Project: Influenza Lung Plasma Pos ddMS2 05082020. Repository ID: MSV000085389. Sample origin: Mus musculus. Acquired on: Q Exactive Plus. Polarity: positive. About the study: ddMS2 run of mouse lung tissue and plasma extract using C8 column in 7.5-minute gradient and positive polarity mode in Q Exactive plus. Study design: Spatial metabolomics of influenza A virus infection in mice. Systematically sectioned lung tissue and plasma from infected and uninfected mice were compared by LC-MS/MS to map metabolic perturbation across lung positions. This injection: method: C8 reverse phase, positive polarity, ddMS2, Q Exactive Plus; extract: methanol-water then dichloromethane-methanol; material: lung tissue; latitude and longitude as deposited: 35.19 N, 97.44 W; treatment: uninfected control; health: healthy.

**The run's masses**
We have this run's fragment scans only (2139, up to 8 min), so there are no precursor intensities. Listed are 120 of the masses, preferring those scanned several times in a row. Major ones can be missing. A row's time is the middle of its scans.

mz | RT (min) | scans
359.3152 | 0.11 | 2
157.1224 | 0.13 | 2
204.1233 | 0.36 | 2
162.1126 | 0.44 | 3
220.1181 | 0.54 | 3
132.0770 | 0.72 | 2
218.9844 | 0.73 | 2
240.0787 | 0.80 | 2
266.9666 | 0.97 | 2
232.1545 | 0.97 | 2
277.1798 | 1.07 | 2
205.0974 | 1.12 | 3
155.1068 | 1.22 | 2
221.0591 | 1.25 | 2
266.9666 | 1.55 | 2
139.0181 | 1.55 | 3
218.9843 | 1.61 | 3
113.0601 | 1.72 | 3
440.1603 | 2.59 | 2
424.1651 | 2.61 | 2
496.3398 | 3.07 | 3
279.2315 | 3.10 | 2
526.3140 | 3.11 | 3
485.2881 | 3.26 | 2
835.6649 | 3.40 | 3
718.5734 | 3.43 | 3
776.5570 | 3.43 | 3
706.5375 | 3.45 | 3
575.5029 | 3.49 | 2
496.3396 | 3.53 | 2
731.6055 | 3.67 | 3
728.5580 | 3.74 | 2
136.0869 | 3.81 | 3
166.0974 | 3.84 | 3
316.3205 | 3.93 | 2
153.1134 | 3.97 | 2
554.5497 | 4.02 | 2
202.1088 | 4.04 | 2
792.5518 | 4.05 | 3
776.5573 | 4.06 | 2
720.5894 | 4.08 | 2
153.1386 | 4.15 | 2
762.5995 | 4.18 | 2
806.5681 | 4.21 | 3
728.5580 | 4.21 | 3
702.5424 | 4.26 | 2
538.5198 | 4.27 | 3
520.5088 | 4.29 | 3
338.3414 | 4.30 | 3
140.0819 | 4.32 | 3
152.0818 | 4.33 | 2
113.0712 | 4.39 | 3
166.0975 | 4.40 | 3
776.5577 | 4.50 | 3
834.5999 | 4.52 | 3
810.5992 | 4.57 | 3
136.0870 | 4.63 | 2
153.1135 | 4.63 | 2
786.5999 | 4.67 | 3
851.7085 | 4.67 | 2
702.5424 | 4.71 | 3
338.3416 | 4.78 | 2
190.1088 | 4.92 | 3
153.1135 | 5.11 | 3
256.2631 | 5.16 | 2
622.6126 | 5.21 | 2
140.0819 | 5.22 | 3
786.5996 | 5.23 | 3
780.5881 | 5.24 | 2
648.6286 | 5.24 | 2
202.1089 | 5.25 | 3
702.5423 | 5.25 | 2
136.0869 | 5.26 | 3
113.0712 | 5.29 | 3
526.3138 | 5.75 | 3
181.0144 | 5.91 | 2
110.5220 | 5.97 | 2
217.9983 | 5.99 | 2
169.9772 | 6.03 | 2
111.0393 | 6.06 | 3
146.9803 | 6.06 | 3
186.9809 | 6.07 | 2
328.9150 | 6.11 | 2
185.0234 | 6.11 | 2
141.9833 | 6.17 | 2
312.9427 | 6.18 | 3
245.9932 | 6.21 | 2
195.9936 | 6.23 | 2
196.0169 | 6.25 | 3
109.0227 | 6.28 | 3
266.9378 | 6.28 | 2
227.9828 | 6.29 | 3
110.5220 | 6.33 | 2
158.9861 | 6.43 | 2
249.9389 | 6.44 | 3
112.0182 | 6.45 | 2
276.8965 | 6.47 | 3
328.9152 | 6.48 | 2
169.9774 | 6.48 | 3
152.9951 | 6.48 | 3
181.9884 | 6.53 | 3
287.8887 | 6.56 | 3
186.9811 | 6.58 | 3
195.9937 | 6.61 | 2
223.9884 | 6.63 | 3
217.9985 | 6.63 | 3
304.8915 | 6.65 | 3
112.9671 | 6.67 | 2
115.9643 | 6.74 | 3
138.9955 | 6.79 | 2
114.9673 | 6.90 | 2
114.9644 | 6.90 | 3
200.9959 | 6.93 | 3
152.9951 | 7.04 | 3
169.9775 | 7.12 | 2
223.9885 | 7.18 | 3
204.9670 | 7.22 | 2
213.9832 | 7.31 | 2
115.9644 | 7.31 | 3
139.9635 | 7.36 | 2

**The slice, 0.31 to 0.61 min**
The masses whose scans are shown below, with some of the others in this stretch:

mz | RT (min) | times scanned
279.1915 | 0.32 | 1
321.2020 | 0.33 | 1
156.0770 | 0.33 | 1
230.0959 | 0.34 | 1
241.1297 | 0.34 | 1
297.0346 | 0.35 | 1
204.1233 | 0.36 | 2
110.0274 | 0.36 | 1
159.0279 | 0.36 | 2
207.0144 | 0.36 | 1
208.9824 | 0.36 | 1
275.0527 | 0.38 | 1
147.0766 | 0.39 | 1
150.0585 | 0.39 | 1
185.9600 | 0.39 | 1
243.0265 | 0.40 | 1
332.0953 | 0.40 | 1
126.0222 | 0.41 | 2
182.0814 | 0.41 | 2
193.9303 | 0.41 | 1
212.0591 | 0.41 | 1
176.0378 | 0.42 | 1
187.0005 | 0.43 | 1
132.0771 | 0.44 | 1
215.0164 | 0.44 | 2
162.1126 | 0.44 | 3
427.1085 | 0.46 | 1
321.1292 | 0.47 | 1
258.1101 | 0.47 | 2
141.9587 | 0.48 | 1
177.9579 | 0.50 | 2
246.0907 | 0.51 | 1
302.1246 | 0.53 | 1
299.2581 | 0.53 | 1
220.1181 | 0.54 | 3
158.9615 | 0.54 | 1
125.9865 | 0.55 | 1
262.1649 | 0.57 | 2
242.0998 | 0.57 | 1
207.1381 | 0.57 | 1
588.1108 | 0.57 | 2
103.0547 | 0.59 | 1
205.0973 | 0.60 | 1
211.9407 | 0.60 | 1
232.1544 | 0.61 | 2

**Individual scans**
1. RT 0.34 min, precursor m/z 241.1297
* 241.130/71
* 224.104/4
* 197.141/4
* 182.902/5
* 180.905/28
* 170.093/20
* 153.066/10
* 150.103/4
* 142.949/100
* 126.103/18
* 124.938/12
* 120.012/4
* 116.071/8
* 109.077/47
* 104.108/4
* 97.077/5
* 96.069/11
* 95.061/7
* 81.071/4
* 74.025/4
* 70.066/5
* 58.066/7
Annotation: Likely Anserine, Cn1cncc1CC(NC(=O)CCN)C(=O)O (C10H16N4O3, [M+H]+).

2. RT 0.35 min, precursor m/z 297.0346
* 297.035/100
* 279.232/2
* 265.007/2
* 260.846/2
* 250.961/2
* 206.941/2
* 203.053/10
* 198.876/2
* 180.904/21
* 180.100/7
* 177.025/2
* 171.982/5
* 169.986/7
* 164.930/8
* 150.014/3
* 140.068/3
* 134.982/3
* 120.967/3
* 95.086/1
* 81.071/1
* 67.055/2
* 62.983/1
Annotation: Tentative composition C7H15NaO9P+.

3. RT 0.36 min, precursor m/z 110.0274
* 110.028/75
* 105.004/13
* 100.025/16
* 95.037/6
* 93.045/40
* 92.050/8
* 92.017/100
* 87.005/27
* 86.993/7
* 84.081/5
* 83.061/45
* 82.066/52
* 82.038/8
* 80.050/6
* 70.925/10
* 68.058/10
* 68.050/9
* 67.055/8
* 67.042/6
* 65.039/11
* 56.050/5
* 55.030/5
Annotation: Tentative composition C2H8NO2S+.

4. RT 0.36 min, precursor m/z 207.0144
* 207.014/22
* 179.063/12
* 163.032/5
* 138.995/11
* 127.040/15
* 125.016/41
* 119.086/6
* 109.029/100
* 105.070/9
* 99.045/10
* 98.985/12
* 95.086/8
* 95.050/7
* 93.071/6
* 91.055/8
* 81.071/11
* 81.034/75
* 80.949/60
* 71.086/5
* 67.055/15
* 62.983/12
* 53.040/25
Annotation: Tentative composition C5H9KN2NaO3+. Another ion of the same compound would help confirm this.
Peak assignments: m/z 207.014 C5H9KN2NaO3+ (precursor) | m/z 99.045 C5H7O2+ | m/z 81.034 C5H5O+ | m/z 67.055 C5H7+ | m/z 53.040 C4H5+

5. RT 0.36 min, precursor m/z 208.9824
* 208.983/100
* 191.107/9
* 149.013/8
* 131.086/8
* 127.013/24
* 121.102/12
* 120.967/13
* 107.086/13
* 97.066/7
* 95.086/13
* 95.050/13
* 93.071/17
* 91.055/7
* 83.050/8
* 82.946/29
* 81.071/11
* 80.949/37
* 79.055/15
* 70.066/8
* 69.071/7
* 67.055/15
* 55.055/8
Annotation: No confident formula. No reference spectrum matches.

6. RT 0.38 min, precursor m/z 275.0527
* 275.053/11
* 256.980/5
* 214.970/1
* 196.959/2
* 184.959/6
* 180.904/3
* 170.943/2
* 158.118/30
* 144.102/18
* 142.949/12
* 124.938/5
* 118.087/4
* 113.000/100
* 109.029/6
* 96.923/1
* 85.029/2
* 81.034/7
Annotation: Tentatively COP(=O)(O)OC1C(O)C(O)C(O)C(O)C1O (C7H15O9P, [M+H]+).
Peak assignments: m/z 275.053 C7H16O9P+ (precursor) | m/z 113.000 CH6O4P+ | m/z 109.029 C6H5O2+ | m/z 81.034 C5H5O+
Possible structures for C7H15O9P [M+H]+ (probability): COP(=O)(O)OC1C(O)C(O)C(O)C(O)C1O, p=0.67 | other, p=0.33

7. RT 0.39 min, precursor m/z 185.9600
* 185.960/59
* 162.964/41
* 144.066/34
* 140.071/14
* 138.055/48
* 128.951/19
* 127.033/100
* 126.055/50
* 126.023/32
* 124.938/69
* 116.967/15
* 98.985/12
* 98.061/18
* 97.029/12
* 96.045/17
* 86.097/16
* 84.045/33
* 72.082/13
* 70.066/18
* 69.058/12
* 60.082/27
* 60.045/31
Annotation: No confident formula. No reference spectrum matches.

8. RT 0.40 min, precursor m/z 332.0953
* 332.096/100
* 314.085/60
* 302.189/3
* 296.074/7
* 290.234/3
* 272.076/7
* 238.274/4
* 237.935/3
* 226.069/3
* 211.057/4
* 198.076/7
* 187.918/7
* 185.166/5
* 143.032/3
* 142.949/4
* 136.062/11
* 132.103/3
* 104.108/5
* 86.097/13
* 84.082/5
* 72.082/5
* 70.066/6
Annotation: [M+Na]+ of C11H19NO9; a weak lead is N-acetylneuraminate, CC(=O)NC1C(O)CC(O)(C(=O)O)OC1C(O)C(O)CO or something close to it.
Peak assignments: m/z 332.096 C11H19NNaO9+ (precursor) | m/z 314.085 C11H17NNaO8+ (H2O lost) | m/z 272.076 C9H15NNaO7+ (C2H4O2 lost) | m/z 226.069 C8H13NNaO5+ | m/z 143.032 C4H8NaO4+ | m/z 132.103 C6H14NO2+ | m/z 104.108 C5H14NO+ | m/z 86.097 C5H12N+ | m/z 84.082 C5H10N+ | m/z 72.082 C4H10N+ | m/z 70.066 C4H8N+
Possible structures for C11H19NO9 [M+Na]+ (probability): N-acetylneuraminate, CC(=O)NC1C(O)CC(O)(C(=O)O)OC1C(O)C(O)CO, p=0.26 | CC(=O)NC(O)(CC(=O)C(=O)O)CC(O)C(O)C(O)CO, p=0.10 | Aceneuramic acid, CC(=O)NC(C(O)CC(=O)C(=O)O)C(O)C(O)C(O)CO, p=0.07 | CC(=O)NC1CC(O)(C(=O)O)OC(C(O)C(O)CO)C1O, p=0.06 | CC(=O)NC1C(O)CC(O)(C(=O)O)OC(C(O)CO)C1O, p=0.05 | other, p=0.46

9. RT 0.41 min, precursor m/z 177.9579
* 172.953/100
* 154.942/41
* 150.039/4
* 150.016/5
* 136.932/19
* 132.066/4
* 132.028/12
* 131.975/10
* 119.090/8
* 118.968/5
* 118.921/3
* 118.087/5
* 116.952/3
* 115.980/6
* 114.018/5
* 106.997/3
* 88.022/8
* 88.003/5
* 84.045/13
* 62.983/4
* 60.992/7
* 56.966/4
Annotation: Reads as inorganic or metal-containing ion. A better scan would help confirm this.

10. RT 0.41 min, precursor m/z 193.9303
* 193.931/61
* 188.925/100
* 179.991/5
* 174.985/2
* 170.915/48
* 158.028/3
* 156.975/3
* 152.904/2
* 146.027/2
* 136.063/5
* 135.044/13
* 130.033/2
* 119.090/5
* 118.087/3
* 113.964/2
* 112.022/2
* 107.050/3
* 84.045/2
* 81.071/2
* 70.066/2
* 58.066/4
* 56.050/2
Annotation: Reads as inorganic or metal-containing ion.

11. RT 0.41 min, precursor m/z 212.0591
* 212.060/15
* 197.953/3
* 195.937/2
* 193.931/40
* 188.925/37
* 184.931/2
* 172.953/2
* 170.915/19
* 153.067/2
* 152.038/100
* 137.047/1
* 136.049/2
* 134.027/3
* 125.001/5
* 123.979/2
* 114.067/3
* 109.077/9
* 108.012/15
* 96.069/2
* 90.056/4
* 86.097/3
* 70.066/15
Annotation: Tentative composition C6H14NO5S+. The call may need more than this one scan.
Peak assignments: m/z 212.060 C6H14NO5S+ (precursor) | m/z 152.038 C4H10NO3S+ (C2H4O2 lost) | m/z 108.012 C2H6NO2S+ | m/z 90.056 C3H8NO2+ | m/z 70.066 C4H8N+
Possible structures for C6H13NO5S [M+H]+ (probability): 3-(2-sulfoethylamino)butanoic acid, CC(CC(=O)O)NCCS(=O)(=O)O, p=0.15 | other, p=0.85

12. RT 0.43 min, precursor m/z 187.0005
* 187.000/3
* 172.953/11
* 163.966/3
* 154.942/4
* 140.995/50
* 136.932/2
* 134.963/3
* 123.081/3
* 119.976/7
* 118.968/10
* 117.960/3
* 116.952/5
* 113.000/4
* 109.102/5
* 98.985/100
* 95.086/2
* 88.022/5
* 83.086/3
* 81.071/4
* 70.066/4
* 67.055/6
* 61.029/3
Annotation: Tentatively 3-phosphoglyceric acid, O=C(O)C(O)COP(=O)(O)O (C3H7O7P, [M+H]+). Class: Organooxygen compounds.
Peak assignments: m/z 187.000 C3H8O7P+ (precursor) | m/z 140.995 C2H6O5P+ (CH2O2 lost) | m/z 98.985 H4O4P+ (C3H4O3 lost)
Possible structures for C3H7O7P [M+H]+ (probability): 3-phosphoglyceric acid, O=C(O)C(O)COP(=O)(O)O, p=0.57 | 2-phosphoglyceric acid, O=C(O)C(CO)OP(=O)(O)O, p=0.15 | other, p=0.28

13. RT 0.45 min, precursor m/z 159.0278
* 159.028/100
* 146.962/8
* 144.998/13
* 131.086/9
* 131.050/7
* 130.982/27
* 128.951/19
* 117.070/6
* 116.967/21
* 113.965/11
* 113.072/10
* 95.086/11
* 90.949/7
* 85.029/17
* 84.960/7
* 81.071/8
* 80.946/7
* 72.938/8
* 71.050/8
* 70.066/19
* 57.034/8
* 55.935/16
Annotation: Reads as inorganic or metal-containing ion. A better scan would help confirm this.

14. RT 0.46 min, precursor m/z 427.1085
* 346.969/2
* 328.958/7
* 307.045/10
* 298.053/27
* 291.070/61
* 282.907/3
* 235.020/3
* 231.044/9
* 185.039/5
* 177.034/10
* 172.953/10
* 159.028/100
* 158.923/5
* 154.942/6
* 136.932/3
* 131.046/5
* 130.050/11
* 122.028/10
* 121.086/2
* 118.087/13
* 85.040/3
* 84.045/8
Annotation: Low-mass fragments fit 130.050 C5H8NO3+, 118.087 C5H12NO2+, 84.045 C4H6NO+. No confident formula. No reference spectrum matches.

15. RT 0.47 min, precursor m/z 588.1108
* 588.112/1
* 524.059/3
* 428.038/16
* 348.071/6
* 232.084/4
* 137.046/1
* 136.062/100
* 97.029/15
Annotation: [M+H]+ of C17H27N5O14P2; probably CCOC1OC(COP(=O)(O)OP(=O)(O)OCC2OC(n3cnc4c(N)ncnc43)C(O)C2O)C(O)C1O or a near isomer. Class: Purine nucleotides.
Peak assignments: m/z 588.112 C17H28N5O14P2+ (precursor) | m/z 136.062 C5H6N5+ | m/z 97.029 C5H5O2+

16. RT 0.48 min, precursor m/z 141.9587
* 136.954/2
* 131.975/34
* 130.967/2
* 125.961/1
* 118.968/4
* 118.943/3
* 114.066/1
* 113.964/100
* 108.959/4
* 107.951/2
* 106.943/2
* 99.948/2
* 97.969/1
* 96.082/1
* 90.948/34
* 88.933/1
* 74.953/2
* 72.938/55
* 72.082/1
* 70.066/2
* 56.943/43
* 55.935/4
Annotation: Reads as inorganic or metal-containing ion.

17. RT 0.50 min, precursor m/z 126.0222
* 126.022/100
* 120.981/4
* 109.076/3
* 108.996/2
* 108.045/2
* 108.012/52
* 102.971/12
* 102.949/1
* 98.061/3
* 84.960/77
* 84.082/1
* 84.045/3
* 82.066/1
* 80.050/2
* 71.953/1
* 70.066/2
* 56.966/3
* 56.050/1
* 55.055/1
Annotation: Best structure, with high confidence: Taurine, NCCS(=O)(=O)O (C2H7NO3S, [M+H]+).

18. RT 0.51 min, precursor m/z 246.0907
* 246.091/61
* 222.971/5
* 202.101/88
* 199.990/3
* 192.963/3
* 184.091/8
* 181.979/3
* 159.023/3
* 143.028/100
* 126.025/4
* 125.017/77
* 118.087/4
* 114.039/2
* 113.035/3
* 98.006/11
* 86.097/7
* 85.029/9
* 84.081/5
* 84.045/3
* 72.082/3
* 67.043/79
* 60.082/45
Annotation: C9H16N3O3S+; most likely C9H16N3O3S as [M]+. No structure assigned.
Peak assignments: m/z 246.091 C9H16N3O3S+ (precursor) | m/z 202.101 C8H16N3OS+ (CO2 lost) | m/z 184.091 C8H14N3S+ (CH2O3 lost) | m/z 143.028 C5H7N2OS+ | m/z 125.017 C5H5N2S+ | m/z 118.087 C5H12NO2+ | m/z 98.006 C4H4NS+ | m/z 86.097 C5H12N+ | m/z 85.029 C4H5O2+ | m/z 84.081 C5H10N+ | m/z 60.082 C3H10N+
Possible structures (probability): C[N+](C)(C)C(C(=O)[O-])C(O)c1c[nH]c(=S)[nH]1 as [M+H]+, p=0.27 | C[N+](C)(C)C(Cc1cnc(SO)[nH]1)C(=O)O as [M]+, p=0.21 | other, p=0.52

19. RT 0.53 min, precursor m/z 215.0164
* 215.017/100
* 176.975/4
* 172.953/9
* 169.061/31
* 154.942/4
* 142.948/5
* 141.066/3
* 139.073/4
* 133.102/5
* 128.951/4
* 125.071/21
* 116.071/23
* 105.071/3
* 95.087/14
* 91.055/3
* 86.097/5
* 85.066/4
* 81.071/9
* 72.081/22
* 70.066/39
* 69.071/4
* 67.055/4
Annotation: No confident formula. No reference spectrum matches.

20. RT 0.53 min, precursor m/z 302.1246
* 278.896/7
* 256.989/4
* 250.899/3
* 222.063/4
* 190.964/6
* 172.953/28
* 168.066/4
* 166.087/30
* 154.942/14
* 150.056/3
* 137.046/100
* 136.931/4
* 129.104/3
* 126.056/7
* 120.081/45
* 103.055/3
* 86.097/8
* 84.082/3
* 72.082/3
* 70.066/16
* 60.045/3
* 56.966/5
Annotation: Low-mass fragments fit 126.056 C6H8NO2+, 120.081 C8H10N+, 86.097 C5H12N+, 70.066 C4H8N+. Often a marker: 120.081 (phenylalanine immonium), 70.066 (proline immonium); isomers are possible. Ranked ion formulas (unconfirmed): C14H24NO2S2+, score 0.22. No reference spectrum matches.

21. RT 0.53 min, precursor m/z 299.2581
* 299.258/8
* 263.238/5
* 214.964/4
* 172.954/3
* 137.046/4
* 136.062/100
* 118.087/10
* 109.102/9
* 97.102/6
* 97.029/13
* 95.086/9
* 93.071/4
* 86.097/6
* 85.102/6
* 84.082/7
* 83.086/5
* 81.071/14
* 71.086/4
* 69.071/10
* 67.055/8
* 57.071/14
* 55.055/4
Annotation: Ion formula C18H35O3+; adduct and structure open. Some main peaks are unassigned, so the spectrum may be mixed.

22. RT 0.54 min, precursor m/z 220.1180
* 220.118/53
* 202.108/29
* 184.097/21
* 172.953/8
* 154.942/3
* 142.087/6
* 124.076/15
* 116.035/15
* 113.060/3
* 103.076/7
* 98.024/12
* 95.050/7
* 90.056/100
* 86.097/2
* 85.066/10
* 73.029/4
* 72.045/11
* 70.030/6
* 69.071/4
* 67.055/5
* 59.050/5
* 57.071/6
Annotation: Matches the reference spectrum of pantothenic acid. Formula C9H17NO5, ion [M+H]+, structure CC(C)(CO)C(O)C(=O)NCCC(=O)O.
Peak assignments: m/z 220.118 C9H18NO5+ (precursor) | m/z 202.108 C9H16NO4+ (H2O lost) | m/z 184.097 C9H14NO3+ (2 H2O lost) | m/z 142.087 C7H12NO2+ (C2H6O3 lost) | m/z 124.076 C7H10NO+ | m/z 116.035 C4H6NO3+ | m/z 113.060 C6H9O2+ | m/z 103.076 C5H11O2+ | m/z 98.024 C4H4NO2+ | m/z 95.050 C6H7O+ | m/z 90.056 C3H8NO2+ | m/z 86.097 C5H12N+ | m/z 85.066 C5H9O+ | m/z 73.029 C3H5O2+ | m/z 72.045 C3H6NO+ | m/z 70.030 C3H4NO+ | m/z 69.071 C5H9+ | m/z 67.055 C5H7+ | m/z 59.050 C3H7O+ | m/z 57.071 C4H9+

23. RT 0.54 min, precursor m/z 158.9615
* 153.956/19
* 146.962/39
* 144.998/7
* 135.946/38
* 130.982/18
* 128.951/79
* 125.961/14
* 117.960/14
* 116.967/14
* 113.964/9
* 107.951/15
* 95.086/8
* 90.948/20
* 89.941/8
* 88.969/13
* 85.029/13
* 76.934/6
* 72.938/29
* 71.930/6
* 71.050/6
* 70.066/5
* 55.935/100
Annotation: Reads as salt cluster ion.

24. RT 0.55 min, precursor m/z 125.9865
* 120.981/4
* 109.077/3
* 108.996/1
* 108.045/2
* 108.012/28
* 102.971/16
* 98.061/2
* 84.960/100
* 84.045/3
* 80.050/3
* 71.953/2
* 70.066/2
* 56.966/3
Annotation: Reads as calcium adduct ion (CaC3H4NO2+).

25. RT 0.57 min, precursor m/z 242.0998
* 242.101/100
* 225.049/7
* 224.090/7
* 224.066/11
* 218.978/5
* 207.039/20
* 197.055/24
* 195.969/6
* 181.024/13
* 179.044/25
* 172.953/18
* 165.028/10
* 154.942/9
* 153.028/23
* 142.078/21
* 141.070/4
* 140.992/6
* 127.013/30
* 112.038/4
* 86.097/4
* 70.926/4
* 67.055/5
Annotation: Elutes with scan 22, and the two masses fit one molecule, C9H17NO5, as [M+H]+ there and [M+Na]+ here. That would make the ion C9H17NNaO5+.

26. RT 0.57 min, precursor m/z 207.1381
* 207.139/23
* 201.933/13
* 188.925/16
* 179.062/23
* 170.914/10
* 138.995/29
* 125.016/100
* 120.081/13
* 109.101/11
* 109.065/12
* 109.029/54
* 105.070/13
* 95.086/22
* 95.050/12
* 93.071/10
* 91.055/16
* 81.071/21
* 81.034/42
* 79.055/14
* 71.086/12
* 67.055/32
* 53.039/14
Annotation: Low-mass fragments fit 109.101 C8H13+, 109.065 C7H9O+, 109.029 C6H5O2+, 105.070 C8H9+, 95.086 C7H11+, 95.050 C6H7O+, 93.071 C7H9+, 91.055 C7H7+, 81.071 C6H9+, 81.034 C5H5O+, 79.055 C6H7+, 71.086 C5H11+, 67.055 C5H7+, 53.039 C4H5+. Often a marker: 91.055 (benzyl or tropylium); isomers are possible. No confident formula. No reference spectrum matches.

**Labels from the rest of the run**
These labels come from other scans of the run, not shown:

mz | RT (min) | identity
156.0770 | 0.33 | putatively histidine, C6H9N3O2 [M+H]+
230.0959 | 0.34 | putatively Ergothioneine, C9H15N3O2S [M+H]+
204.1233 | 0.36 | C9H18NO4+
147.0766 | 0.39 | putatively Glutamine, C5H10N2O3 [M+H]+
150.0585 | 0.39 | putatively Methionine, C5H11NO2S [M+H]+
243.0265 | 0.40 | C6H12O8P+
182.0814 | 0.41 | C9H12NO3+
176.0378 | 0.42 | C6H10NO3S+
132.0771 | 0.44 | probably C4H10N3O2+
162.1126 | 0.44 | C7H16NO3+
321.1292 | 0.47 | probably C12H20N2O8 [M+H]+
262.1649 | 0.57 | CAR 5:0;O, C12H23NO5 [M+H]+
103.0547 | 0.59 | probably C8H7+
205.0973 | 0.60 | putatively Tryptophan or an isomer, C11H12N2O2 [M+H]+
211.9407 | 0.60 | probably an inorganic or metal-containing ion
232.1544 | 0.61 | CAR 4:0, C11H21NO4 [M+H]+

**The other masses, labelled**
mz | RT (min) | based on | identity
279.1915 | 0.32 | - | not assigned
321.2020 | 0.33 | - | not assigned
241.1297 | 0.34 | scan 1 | likely Anserine, C10H16N4O3 [M+H]+
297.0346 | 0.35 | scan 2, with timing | probably [M+Na]+ of the molecule that gives 275.0527 (tentatively COP(=O)(O)OC1C(O)C(O)C(O)C(O)C1O)
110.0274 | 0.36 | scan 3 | tentatively C2H8NO2S+
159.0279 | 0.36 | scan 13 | probably an inorganic or metal-containing ion
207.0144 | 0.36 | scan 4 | tentatively C5H9KN2NaO3+
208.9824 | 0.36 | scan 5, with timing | probably [M+Na]+ of the molecule that gives 187.0005 (tentatively 3-phosphoglyceric acid)
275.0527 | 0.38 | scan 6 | tentatively COP(=O)(O)OC1C(O)C(O)C(O)C(O)C1O, C7H15O9P [M+H]+
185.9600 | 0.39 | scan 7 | not assigned
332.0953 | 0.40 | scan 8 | tentatively N-acetylneuraminate or an isomer, C11H19NO9 [M+Na]+
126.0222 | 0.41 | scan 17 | likely Taurine, C2H7NO3S [M+H]+
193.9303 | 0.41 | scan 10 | probably an inorganic or metal-containing ion
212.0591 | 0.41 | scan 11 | tentatively C6H14NO5S+
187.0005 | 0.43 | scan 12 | tentatively 3-phosphoglyceric acid, C3H7O7P [M+H]+
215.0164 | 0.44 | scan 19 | not assigned
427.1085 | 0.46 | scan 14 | not assigned
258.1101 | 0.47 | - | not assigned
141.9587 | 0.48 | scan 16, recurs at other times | probably an inorganic or metal-containing ion (perhaps background, or a peak's tail)
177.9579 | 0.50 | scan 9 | probably an inorganic or metal-containing ion
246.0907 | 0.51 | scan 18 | probably C9H16N3O3S [M]+
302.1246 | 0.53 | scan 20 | not assigned
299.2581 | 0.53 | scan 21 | probably C18H35O3+ (the spectrum may be mixed)
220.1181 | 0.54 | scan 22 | putatively pantothenic acid, C9H17NO5 [M+H]+
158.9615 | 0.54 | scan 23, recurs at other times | probably a salt cluster ion (perhaps background, or a peak's tail)
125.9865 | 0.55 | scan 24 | probably a calcium adduct ion
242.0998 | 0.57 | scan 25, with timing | probably [M+Na]+ of the molecule that gives 220.1181 (putatively pantothenic acid)
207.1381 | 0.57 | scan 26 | not assigned
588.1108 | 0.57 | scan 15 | likely CCOC1OC(COP(=O)(O)OP(=O)(O)OCC2OC(n3cnc4c(N)ncnc43)C(O)C2O)C(O)C1O or an isomer, C17H27N5O14P2 [M+H]+

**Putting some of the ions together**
- At 0.38 min, 2 masses probably come from one molecule, tentatively COP(=O)(O)OC1C(O)C(O)C(O)C(O)C1O (C7H15O9P): 275.0527 [M+H]+ and 297.0346 [M+Na]+.
- At 0.43 min, 2 masses probably come from one molecule, tentatively 3-phosphoglyceric acid (C3H7O7P): 187.0005 [M+H]+ and 208.9824 [M+Na]+.
- At 0.54 min, 2 masses probably come from one molecule, putatively pantothenic acid (C9H17NO5): 220.1181 [M+H]+ and 242.0998 [M+Na]+.